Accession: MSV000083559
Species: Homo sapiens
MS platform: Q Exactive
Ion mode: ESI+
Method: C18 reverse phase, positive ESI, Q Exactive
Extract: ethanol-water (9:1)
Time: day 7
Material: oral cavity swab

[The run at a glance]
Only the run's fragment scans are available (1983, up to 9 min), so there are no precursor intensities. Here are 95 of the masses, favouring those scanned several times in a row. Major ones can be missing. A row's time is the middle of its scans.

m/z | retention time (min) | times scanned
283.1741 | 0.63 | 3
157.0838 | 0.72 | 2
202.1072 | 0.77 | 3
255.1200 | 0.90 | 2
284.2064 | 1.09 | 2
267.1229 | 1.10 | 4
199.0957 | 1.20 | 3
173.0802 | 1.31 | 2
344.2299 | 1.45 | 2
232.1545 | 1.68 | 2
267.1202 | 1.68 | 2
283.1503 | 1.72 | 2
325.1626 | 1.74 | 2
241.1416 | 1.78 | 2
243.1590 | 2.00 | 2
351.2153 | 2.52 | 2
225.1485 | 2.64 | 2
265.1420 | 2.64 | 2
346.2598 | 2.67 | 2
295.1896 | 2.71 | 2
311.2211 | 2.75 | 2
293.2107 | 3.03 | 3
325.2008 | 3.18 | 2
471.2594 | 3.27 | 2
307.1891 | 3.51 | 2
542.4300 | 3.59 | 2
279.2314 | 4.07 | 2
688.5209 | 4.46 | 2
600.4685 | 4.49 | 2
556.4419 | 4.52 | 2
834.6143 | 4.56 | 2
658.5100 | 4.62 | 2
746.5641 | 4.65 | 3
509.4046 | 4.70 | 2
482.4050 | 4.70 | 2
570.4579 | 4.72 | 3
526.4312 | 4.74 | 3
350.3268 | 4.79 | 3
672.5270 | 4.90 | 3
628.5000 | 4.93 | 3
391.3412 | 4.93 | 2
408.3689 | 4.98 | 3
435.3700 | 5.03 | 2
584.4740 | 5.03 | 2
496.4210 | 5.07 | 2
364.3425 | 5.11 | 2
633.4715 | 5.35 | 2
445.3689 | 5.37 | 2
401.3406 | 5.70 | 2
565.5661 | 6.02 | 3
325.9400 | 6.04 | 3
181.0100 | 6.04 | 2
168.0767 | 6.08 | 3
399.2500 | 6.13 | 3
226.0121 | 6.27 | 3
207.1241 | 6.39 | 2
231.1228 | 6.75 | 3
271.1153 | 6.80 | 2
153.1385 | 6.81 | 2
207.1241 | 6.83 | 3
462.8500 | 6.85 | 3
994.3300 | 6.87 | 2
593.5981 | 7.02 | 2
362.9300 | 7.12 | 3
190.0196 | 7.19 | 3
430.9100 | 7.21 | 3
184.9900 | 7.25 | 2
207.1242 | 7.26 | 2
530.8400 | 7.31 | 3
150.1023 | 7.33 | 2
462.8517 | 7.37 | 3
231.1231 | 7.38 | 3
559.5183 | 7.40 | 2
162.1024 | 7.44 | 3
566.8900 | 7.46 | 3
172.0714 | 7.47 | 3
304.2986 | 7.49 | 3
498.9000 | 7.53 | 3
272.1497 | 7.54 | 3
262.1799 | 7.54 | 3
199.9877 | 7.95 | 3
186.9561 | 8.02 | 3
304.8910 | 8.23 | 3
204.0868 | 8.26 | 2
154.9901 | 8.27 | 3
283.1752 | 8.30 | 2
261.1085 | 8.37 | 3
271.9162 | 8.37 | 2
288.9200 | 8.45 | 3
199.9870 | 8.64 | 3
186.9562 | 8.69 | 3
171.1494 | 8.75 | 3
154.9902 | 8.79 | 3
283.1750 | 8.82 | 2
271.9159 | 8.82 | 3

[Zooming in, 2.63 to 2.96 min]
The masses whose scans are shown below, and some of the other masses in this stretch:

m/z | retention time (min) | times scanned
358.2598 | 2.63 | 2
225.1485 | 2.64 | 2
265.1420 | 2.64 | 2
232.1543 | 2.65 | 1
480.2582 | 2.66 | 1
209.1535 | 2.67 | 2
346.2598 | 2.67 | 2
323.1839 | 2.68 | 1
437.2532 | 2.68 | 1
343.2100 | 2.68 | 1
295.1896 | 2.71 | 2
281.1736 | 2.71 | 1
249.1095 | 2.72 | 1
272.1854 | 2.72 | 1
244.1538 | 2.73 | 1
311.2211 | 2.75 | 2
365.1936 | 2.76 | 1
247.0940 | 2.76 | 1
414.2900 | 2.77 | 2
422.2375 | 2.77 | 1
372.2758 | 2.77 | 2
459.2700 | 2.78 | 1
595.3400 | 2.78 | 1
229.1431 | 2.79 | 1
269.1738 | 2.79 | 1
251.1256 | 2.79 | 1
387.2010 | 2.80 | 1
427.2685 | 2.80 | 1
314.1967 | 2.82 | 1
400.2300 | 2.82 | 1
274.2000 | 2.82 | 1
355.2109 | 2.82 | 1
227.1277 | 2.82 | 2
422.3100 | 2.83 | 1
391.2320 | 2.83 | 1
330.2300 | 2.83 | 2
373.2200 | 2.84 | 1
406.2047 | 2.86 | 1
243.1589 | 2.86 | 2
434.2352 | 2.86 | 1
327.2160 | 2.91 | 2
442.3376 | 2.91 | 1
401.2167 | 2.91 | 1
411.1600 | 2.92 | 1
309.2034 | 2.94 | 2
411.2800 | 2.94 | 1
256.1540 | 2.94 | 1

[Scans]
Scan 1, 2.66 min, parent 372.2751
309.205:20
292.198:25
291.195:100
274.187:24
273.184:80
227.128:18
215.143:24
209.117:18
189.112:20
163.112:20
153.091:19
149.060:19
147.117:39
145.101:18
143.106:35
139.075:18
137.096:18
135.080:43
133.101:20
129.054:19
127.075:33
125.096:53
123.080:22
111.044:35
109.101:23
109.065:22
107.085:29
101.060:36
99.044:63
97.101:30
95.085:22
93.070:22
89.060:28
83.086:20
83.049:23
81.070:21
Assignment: Ion C20H38NO5+, likely [M+NH4]+ of C20H34O5; structure open. A better scan would help confirm this. (p = 0.74).
Annotated peaks:
81.070: C6H9+
83.049: C5H7O+
83.086: C6H11+
93.070: C7H9+
95.085: C7H11+
97.101: C7H13+
99.044: C5H7O2+
101.060: C5H9O2+
107.085: C8H11+
109.065: C7H9O+
109.101: C8H13+
111.044: C6H7O2+
123.080: C8H11O+
125.096: C8H13O+
127.075: C7H11O2+
129.054: C6H9O3+
133.101: C10H13+
135.080: C9H11O+
137.096: C9H13O+
139.075: C8H11O2+
143.106: C8H15O2+
145.101: C11H13+
147.117: C11H15+
149.060: C9H9O2+
153.091: C9H13O2+
163.112: C11H15O+
189.112: C9H17O4+
227.128: C12H19O4+
273.184: C18H25O2+
291.195: C18H27O3+
309.205: C18H29O4+

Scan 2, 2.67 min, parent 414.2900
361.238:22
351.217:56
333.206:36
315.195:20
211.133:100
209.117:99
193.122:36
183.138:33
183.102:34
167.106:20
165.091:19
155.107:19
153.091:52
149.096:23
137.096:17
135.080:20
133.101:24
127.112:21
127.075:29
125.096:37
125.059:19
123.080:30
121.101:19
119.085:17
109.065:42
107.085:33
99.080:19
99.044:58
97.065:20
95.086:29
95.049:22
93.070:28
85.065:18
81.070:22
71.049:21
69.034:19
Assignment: Low-mass fragments fit 133.101 C10H13+, 121.101 C9H13+, 119.085 C9H11+, 107.085 C8H11+, 95.086 C7H11+, 93.070 C7H9+, 81.070 C6H9+. No formula scored well. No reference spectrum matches.

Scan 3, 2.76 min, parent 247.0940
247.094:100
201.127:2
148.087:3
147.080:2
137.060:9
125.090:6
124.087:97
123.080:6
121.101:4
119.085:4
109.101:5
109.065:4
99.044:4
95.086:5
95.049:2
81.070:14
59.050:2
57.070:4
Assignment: Ion formula probably C12H16NaO4+. (p = 0.63).
Annotated peaks:
81.070: C6H9+
95.086: C7H11+
109.101: C8H13+
119.085: C9H11+
121.101: C9H13+
123.080: C8H11O+
137.060: C8H9O2+
247.094: precursor

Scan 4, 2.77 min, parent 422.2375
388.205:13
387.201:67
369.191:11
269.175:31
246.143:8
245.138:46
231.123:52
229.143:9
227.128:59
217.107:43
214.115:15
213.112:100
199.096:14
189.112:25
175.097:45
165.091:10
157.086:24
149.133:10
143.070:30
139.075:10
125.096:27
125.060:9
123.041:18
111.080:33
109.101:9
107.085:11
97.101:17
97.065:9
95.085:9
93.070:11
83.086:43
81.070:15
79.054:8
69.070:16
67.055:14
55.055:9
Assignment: Ion formula probably C19H36NO9+.
Annotated peaks:
55.055: C4H7+
67.055: C5H7+
69.070: C5H9+
79.054: C6H7+
81.070: C6H9+
83.086: C6H11+
93.070: C7H9+
95.085: C7H11+
97.065: C6H9O+
97.101: C7H13+
107.085: C8H11+
109.101: C8H13+
111.080: C7H11O+
125.060: C7H9O2+
125.096: C8H13O+
139.075: C8H11O2+
143.070: C7H11O3+
149.133: C11H17+
157.086: C8H13O3+
165.091: C10H13O2+
175.097: C8H15O4+
189.112: C9H17O4+
199.096: C10H15O4+
213.112: C11H17O4+
217.107: C10H17O5+
227.128: C12H19O4+
229.143: C12H21O4+
231.123: C11H19O5+
245.138: C12H21O5+
269.175: C15H25O4+
369.191: C19H29O7+ loss of 2 H2O + NH3
387.201: C19H31O8+ loss of H2O + NH3

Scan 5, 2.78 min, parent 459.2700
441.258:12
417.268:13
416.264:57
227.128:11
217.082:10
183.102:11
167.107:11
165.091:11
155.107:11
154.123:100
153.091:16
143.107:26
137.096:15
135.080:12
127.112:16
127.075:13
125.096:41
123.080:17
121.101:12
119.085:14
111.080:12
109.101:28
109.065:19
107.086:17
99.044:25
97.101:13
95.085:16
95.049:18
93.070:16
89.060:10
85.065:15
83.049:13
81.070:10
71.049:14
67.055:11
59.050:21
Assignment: Ion C22H39N2O8+, likely [M+H]+ of C22H38N2O8; structure open. (p = 0.89).
Annotated peaks:
59.050: C3H7O+
67.055: C5H7+
71.049: C4H7O+
81.070: C6H9+
83.049: C5H7O+
85.065: C5H9O+
89.060: C4H9O2+
93.070: C7H9+
95.049: C6H7O+
95.085: C7H11+
97.101: C7H13+
99.044: C5H7O2+
107.086: C8H11+
109.065: C7H9O+
109.101: C8H13+
111.080: C7H11O+
119.085: C9H11+
121.101: C9H13+
123.080: C8H11O+
125.096: C8H13O+
127.075: C7H11O2+
127.112: C8H15O+
135.080: C9H11O+
137.096: C9H13O+
143.107: C8H15O2+
153.091: C9H13O2+
154.123: C9H16NO+
155.107: C9H15O2+
165.091: C10H13O2+
167.107: C10H15O2+
183.102: C10H15O3+
217.082: C8H13N2O5+
227.128: C12H19O4+
416.264: C21H38NO7+ loss of HNCO
441.258: C22H37N2O7+ loss of H2O

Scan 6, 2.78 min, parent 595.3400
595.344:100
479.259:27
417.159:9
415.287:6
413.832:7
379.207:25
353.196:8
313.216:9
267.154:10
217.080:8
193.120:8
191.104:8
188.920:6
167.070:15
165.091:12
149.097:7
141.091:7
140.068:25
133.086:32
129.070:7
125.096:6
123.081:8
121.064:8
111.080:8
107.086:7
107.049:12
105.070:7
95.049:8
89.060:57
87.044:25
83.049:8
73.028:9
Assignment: Low-mass fragments fit 149.097 C10H13O+, 129.070 C10H9+, 123.081 C8H11O+, 107.086 C8H11+, 105.070 C8H9+, 89.060 C4H9O2+, 87.044 C4H7O2+, 73.028 C3H5O2+. Commonly read as 89.060 (polyethylene glycol unit), though other structures fit. No formula scored well. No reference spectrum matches.

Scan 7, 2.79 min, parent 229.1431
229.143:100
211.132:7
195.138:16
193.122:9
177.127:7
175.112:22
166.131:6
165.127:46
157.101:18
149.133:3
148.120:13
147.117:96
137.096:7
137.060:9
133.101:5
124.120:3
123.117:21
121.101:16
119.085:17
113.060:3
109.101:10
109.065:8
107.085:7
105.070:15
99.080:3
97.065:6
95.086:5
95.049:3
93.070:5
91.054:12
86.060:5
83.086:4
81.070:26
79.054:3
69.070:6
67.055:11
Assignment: Tentative: FA 12:2;O2 (C12H20O4, [M+H]+). Class: fatty acid.
Annotated peaks:
67.055: C5H7+
69.070: C5H9+
79.054: C6H7+
81.070: C6H9+
83.086: C6H11+
91.054: C7H7+
93.070: C7H9+
95.049: C6H7O+
95.086: C7H11+
97.065: C6H9O+
99.080: C6H11O+
105.070: C8H9+
107.085: C8H11+
109.065: C7H9O+
109.101: C8H13+
113.060: C6H9O2+
119.085: C9H11+
121.101: C9H13+
123.117: C9H15+
133.101: C10H13+
147.117: C11H15+
157.101: C12H13+
165.127: C11H17O+ loss of CH2O2 + H2O
175.112: C12H15O+ loss of 3 H2O
193.122: C12H17O2+ loss of 2 H2O
229.143: precursor

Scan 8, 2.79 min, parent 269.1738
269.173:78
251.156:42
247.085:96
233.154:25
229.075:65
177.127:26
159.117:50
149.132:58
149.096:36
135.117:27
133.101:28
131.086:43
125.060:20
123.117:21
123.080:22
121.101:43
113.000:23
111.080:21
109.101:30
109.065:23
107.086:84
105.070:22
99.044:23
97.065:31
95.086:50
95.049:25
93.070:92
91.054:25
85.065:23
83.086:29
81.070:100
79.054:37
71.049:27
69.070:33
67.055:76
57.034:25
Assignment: Neutral losses: 2 H2O to 233.154, C6H10O4 to 123.117. Low-mass fragments fit 149.132 C11H17+, 135.117 C10H15+, 133.101 C10H13+, 123.117 C9H15+, 121.101 C9H13+, 109.101 C8H13+, 107.086 C8H11+, 105.070 C8H9+, 95.086 C7H11+, 93.070 C7H9+, 91.054 C7H7+, 83.086 C6H11+, 81.070 C6H9+, 79.054 C6H7+, 71.049 C4H7O+, 69.070 C5H9+, 67.055 C5H7+, 57.034 C3H5O+. Commonly read as 91.054 (benzyl or tropylium), though other structures fit. No formula scored well. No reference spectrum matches.

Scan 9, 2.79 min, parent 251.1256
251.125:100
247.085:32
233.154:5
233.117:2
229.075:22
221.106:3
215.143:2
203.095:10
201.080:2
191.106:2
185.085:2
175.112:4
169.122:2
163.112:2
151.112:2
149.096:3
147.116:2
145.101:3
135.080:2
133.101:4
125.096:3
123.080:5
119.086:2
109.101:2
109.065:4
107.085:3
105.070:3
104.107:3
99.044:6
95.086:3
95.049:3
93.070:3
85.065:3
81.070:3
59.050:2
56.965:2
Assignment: Appears at about the same time as scan 7, and together they fit one molecule, C12H20O4, as [M+H]+ there and [M+Na]+ here. So this ion is probably C12H20NaO4+.

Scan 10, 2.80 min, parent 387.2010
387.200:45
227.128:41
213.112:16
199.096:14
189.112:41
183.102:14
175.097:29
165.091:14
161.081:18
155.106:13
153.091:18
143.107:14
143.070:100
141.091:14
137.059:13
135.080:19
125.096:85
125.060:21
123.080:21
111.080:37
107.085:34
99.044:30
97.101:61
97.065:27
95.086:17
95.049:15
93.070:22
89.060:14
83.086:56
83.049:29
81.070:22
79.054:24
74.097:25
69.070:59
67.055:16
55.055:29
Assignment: Ion C19H31O8+, likely [M+H]+ of C19H30O8; structure open. A better scan would help confirm this. (p = 0.71).
Annotated peaks:
55.055: C4H7+
67.055: C5H7+
69.070: C5H9+
79.054: C6H7+
81.070: C6H9+
83.049: C5H7O+
83.086: C6H11+
89.060: C4H9O2+
93.070: C7H9+
95.049: C6H7O+
95.086: C7H11+
97.065: C6H9O+
97.101: C7H13+
99.044: C5H7O2+
107.085: C8H11+
111.080: C7H11O+
123.080: C8H11O+
125.060: C7H9O2+
125.096: C8H13O+
135.080: C9H11O+
137.059: C8H9O2+
141.091: C8H13O2+
143.070: C7H11O3+
143.107: C8H15O2+
153.091: C9H13O2+
155.106: C9H15O2+
161.081: C7H13O4+
165.091: C10H13O2+
175.097: C8H15O4+
183.102: C10H15O3+
189.112: C9H17O4+
199.096: C10H15O4+
213.112: C11H17O4+
227.128: C12H19O4+
387.200: precursor

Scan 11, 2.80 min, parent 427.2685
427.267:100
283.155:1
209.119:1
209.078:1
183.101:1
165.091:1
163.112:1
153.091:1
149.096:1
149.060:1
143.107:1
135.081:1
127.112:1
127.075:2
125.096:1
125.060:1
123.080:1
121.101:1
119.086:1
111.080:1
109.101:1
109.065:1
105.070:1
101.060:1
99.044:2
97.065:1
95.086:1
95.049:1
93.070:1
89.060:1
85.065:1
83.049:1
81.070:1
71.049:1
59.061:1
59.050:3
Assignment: Ion formula probably C21H40NaO7+. Another ion of the same compound would help confirm this. (p = 0.60).
Annotated peaks:
59.050: C3H7O+
71.049: C4H7O+
81.070: C6H9+
83.049: C5H7O+
85.065: C5H9O+
89.060: C4H9O2+
93.070: C7H9+
95.049: C6H7O+
95.086: C7H11+
97.065: C6H9O+
99.044: C5H7O2+
101.060: C5H9O2+
105.070: C8H9+
109.065: C7H9O+
109.101: C8H13+
111.080: C7H11O+
119.086: C9H11+
121.101: C9H13+
123.080: C8H11O+
125.060: C7H9O2+
125.096: C8H13O+
127.075: C7H11O2+
127.112: C8H15O+
135.081: C9H11O+
143.107: C8H15O2+
149.060: C9H9O2+
149.096: C10H13O+
153.091: C9H13O2+
163.112: C11H15O+
165.091: C10H13O2+
183.101: C10H15O3+
209.078: C9H14NaO4+
209.119: C12H17O3+
427.267: precursor

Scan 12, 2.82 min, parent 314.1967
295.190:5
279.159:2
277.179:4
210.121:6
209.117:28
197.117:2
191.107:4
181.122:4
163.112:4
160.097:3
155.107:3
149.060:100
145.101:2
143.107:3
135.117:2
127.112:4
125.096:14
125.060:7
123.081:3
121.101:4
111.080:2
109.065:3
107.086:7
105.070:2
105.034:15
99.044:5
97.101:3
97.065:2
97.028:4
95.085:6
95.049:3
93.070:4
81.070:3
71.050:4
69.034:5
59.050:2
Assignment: Ion formula probably C16H28NO5+. Another ion of the same compound would help confirm this. (p = 0.89).
Annotated peaks:
69.034: C4H5O+
93.070: C7H9+
95.085: C7H11+
97.028: C5H5O2+
99.044: C5H7O2+
105.034: C7H5O+
107.086: C8H11+
121.101: C9H13+
125.060: C7H9O2+
125.096: C8H13O+
149.060: C9H9O2+
209.117: C12H17O3+

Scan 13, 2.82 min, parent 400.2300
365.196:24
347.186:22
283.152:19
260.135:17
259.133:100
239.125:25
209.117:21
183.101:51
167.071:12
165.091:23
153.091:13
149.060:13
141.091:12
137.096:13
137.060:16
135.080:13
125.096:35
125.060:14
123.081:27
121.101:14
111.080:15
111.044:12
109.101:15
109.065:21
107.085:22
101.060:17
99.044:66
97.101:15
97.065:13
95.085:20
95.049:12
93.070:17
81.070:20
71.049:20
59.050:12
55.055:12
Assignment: Ion C20H34NO7+, likely [M+NH4]+ of C20H30O7; structure open. (p = 0.89).
Annotated peaks:
55.055: C4H7+
59.050: C3H7O+
71.049: C4H7O+
81.070: C6H9+
93.070: C7H9+
95.049: C6H7O+
95.085: C7H11+
97.065: C6H9O+
97.101: C7H13+
99.044: C5H7O2+
101.060: C5H9O2+
107.085: C8H11+
109.065: C7H9O+
109.101: C8H13+
111.044: C6H7O2+
111.080: C7H11O+
121.101: C9H13+
123.081: C8H11O+
125.060: C7H9O2+
125.096: C8H13O+
135.080: C9H11O+
137.060: C8H9O2+
137.096: C9H13O+
141.091: C8H13O2+
149.060: C9H9O2+
153.091: C9H13O2+
165.091: C10H13O2+
167.071: C9H11O3+
183.101: C10H15O3+
209.117: C12H17O3+
283.152: C15H23O5+
347.186: C20H27O5+ loss of 2 H2O + NH3
365.196: C20H29O6+ loss of H2O + NH3

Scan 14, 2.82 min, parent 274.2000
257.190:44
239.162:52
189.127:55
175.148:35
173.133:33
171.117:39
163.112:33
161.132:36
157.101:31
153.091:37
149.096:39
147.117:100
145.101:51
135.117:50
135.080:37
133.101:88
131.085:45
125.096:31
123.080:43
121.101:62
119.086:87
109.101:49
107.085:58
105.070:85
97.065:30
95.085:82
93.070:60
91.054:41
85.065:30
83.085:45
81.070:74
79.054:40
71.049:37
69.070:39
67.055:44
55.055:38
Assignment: Ion formula probably C14H28NO4+. (p = 0.78).
Annotated peaks:
55.055: C4H7+
67.055: C5H7+
69.070: C5H9+
71.049: C4H7O+
79.054: C6H7+
81.070: C6H9+
83.085: C6H11+
85.065: C5H9O+
91.054: C7H7+
93.070: C7H9+
95.085: C7H11+
97.065: C6H9O+
105.070: C8H9+
107.085: C8H11+
109.101: C8H13+
119.086: C9H11+
121.101: C9H13+
123.080: C8H11O+
125.096: C8H13O+
131.085: C10H11+
133.101: C10H13+
135.080: C9H11O+
135.117: C10H15+
145.101: C11H13+
147.117: C11H15+
149.096: C10H13O+
157.101: C12H13+
161.132: C12H17+
163.112: C11H15O+
171.117: C13H15+
173.133: C13H17+
175.148: C13H19+
189.127: C13H17O+

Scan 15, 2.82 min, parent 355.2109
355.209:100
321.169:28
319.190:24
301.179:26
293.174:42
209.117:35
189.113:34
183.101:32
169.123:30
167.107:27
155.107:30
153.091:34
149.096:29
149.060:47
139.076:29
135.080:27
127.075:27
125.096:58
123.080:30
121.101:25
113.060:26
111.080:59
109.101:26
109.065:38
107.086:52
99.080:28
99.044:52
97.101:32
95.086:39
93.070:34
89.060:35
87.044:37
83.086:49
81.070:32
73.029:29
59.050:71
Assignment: Ion formula probably C19H31O6+. (p = 0.81).
Annotated peaks:
59.050: C3H7O+
73.029: C3H5O2+
81.070: C6H9+
83.086: C6H11+
87.044: C4H7O2+
89.060: C4H9O2+
93.070: C7H9+
95.086: C7H11+
97.101: C7H13+
99.044: C5H7O2+
99.080: C6H11O+
107.086: C8H11+
109.065: C7H9O+
109.101: C8H13+
111.080: C7H11O+
113.060: C6H9O2+
121.101: C9H13+
123.080: C8H11O+
125.096: C8H13O+
127.075: C7H11O2+
135.080: C9H11O+
139.076: C8H11O2+
149.060: C9H9O2+
149.096: C10H13O+
153.091: C9H13O2+
155.107: C9H15O2+
167.107: C10H15O2+
169.123: C10H17O2+
183.101: C10H15O3+
209.117: C12H17O3+
293.174: C17H25O4+ loss of C2H6O2
301.179: C19H25O3+ loss of 3 H2O
319.190: C19H27O4+ loss of 2 H2O
321.169: C18H25O5+
355.209: precursor

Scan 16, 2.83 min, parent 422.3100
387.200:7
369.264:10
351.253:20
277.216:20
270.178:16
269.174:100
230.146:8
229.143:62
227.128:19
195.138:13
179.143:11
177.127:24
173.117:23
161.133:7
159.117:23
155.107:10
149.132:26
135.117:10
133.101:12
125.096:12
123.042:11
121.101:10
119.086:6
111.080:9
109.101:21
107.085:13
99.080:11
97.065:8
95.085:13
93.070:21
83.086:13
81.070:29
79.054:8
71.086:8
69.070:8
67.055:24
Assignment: Ion formula probably C21H44NO7+. (p = 0.90).
Annotated peaks:
67.055: C5H7+
69.070: C5H9+
71.086: C5H11+
79.054: C6H7+
81.070: C6H9+
83.086: C6H11+
93.070: C7H9+
95.085: C7H11+
97.065: C6H9O+
99.080: C6H11O+
107.085: C8H11+
109.101: C8H13+
111.080: C7H11O+
119.086: C9H11+
121.101: C9H13+
125.096: C8H13O+
133.101: C10H13+
135.117: C10H15+
149.132: C11H17+
155.107: C9H15O2+
159.117: C12H15+
161.133: C12H17+
173.117: C9H17O3+
177.127: C12H17O+
179.143: C12H19O+
195.138: C12H19O2+
227.128: C12H19O4+
229.143: C12H21O4+
277.216: C18H29O2+
351.253: C21H35O4+
369.264: C21H37O5+ loss of 2 H2O + NH3

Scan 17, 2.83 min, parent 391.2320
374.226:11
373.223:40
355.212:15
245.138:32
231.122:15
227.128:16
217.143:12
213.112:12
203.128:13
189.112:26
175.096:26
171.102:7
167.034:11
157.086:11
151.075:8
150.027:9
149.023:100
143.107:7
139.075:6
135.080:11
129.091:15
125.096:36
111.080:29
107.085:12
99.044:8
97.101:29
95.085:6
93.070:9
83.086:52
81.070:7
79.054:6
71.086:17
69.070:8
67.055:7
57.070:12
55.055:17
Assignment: Ion formula probably C19H35O8+.
Annotated peaks:
55.055: C4H7+
57.070: C4H9+
67.055: C5H7+
69.070: C5H9+
71.086: C5H11+
79.054: C6H7+
81.070: C6H9+
83.086: C6H11+
93.070: C7H9+
95.085: C7H11+
97.101: C7H13+
99.044: C5H7O2+
107.085: C8H11+
111.080: C7H11O+
125.096: C8H13O+
129.091: C7H13O2+
135.080: C9H11O+
139.075: C8H11O2+
143.107: C8H15O2+
149.023: C8H5O3+
151.075: C9H11O2+
157.086: C8H13O3+
167.034: C8H7O4+
171.102: C9H15O3+
175.096: C8H15O4+
189.112: C9H17O4+
203.128: C10H19O4+
213.112: C11H17O4+
217.143: C11H21O4+
227.128: C12H19O4+
231.122: C11H19O5+
245.138: C12H21O5+
355.212: C19H31O6+ loss of 2 H2O
373.223: C19H33O7+ loss of H2O

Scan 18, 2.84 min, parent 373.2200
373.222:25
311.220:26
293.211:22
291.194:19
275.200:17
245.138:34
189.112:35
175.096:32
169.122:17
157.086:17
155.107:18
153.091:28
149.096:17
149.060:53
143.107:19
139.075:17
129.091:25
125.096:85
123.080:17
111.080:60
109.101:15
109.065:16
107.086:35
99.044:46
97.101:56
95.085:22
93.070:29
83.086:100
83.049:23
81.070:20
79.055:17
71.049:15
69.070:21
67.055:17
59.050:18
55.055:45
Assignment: Ion C19H33O7+, likely [M+H]+ of C19H32O7; structure open. (p = 0.70).
Annotated peaks:
55.055: C4H7+
59.050: C3H7O+
67.055: C5H7+
69.070: C5H9+
71.049: C4H7O+
79.055: C6H7+
81.070: C6H9+
83.049: C5H7O+
83.086: C6H11+
93.070: C7H9+
95.085: C7H11+
97.101: C7H13+
99.044: C5H7O2+
107.086: C8H11+
109.065: C7H9O+
109.101: C8H13+
111.080: C7H11O+
123.080: C8H11O+
125.096: C8H13O+
129.091: C7H13O2+
139.075: C8H11O2+
143.107: C8H15O2+
149.060: C9H9O2+
149.096: C10H13O+
153.091: C9H13O2+
155.107: C9H15O2+
157.086: C8H13O3+
169.122: C10H17O2+
175.096: C8H15O4+
189.112: C9H17O4+
245.138: C12H21O5+
275.200: C18H27O2+
291.194: C18H27O3+
293.211: C18H29O3+ loss of CH4O4
311.220: C18H31O4+ loss of CH2O3
373.222: precursor

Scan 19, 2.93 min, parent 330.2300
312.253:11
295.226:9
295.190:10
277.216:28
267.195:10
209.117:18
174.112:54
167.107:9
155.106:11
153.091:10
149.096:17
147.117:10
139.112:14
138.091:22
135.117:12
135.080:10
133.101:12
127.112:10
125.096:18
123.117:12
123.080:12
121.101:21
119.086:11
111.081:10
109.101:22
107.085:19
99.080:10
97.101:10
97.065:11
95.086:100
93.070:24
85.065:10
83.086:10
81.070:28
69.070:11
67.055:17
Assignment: Low-mass fragments fit 135.117 C10H15+, 123.117 C9H15+, 121.101 C9H13+, 119.086 C9H11+, 109.101 C8H13+, 107.085 C8H11+, 97.101 C7H13+, 95.086 C7H11+, 93.070 C7H9+, 83.086 C6H11+, 81.070 C6H9+, 69.070 C5H9+, 67.055 C5H7+. No formula scored well. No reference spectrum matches.

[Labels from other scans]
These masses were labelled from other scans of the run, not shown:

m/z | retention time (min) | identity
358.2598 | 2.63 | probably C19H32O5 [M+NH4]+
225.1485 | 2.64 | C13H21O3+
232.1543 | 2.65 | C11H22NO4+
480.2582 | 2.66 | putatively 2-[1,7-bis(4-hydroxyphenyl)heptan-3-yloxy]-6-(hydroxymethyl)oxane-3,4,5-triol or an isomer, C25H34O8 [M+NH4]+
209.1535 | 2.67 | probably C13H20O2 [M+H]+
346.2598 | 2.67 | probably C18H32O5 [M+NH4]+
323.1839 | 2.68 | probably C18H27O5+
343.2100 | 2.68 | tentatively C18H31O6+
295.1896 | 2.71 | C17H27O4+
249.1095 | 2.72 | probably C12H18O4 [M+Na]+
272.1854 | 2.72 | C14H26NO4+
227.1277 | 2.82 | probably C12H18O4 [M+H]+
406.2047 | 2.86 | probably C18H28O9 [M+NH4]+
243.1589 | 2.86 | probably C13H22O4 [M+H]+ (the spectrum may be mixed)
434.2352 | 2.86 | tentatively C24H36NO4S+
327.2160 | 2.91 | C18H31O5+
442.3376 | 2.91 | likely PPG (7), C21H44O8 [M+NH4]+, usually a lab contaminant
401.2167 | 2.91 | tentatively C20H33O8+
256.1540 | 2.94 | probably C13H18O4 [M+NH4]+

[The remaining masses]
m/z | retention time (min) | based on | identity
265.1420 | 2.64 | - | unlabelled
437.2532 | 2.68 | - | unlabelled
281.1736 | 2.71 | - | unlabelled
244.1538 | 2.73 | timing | probably [M+NH4]+ of the molecule that gives 249.1095 (C12H18O4)
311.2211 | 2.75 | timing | probably [M+H-H2O]+ of the molecule that gives 346.2598 (C18H32O5)
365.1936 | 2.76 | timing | probably [M+H-H2O]+ of the molecule that gives 400.2300 (C20H30O7)
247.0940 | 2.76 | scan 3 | tentatively C12H16NaO4+
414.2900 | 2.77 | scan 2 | unlabelled
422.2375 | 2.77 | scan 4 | tentatively C19H36NO9+
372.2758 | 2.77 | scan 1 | probably C20H34O5 [M+NH4]+
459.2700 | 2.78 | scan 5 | probably C22H38N2O8 [M+H]+
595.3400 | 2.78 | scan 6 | unlabelled
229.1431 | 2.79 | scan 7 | tentatively FA 12:2;O2 or an isomer, C12H20O4 [M+H]+
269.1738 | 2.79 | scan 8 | unlabelled
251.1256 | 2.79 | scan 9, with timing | probably [M+Na]+ of the molecule that gives 229.1431 (tentatively FA 12:2;O2 or an isomer)
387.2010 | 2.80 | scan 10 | probably C19H30O8 [M+H]+
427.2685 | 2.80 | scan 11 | tentatively C21H40NaO7+
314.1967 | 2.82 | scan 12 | tentatively C16H28NO5+
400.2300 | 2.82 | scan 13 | probably C20H30O7 [M+NH4]+
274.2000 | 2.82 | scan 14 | tentatively C14H28NO4+
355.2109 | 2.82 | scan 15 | tentatively C19H31O6+
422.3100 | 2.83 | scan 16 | tentatively C21H44NO7+
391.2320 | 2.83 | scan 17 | tentatively C19H35O8+
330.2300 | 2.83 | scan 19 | unlabelled
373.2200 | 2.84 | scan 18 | probably C19H32O7 [M+H]+
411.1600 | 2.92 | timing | probably [M+Na]+ of the molecule that gives 406.2047 (C18H28O9)
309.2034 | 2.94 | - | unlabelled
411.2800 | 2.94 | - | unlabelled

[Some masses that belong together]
- At 2.67 min, 2 masses probably come from one molecule, C18H32O5: 346.2598 [M+NH4]+ and 311.2211 [M+H-H2O]+.
- At 2.72 min, 2 masses probably come from one molecule, C12H18O4: 249.1095 [M+Na]+ and 244.1538 [M+NH4]+.
- At 2.79 min, 2 masses probably come from one molecule, tentatively FA 12:2;O2 or an isomer (C12H20O4): 229.1431 [M+H]+ and 251.1256 [M+Na]+.
- At 2.82 min, 2 masses probably come from one molecule, C20H30O7: 400.2300 [M+NH4]+ and 365.1936 [M+H-H2O]+.
- At 2.86 min, 2 masses probably come from one molecule, C18H28O9: 406.2047 [M+NH4]+ and 411.1600 [M+Na]+.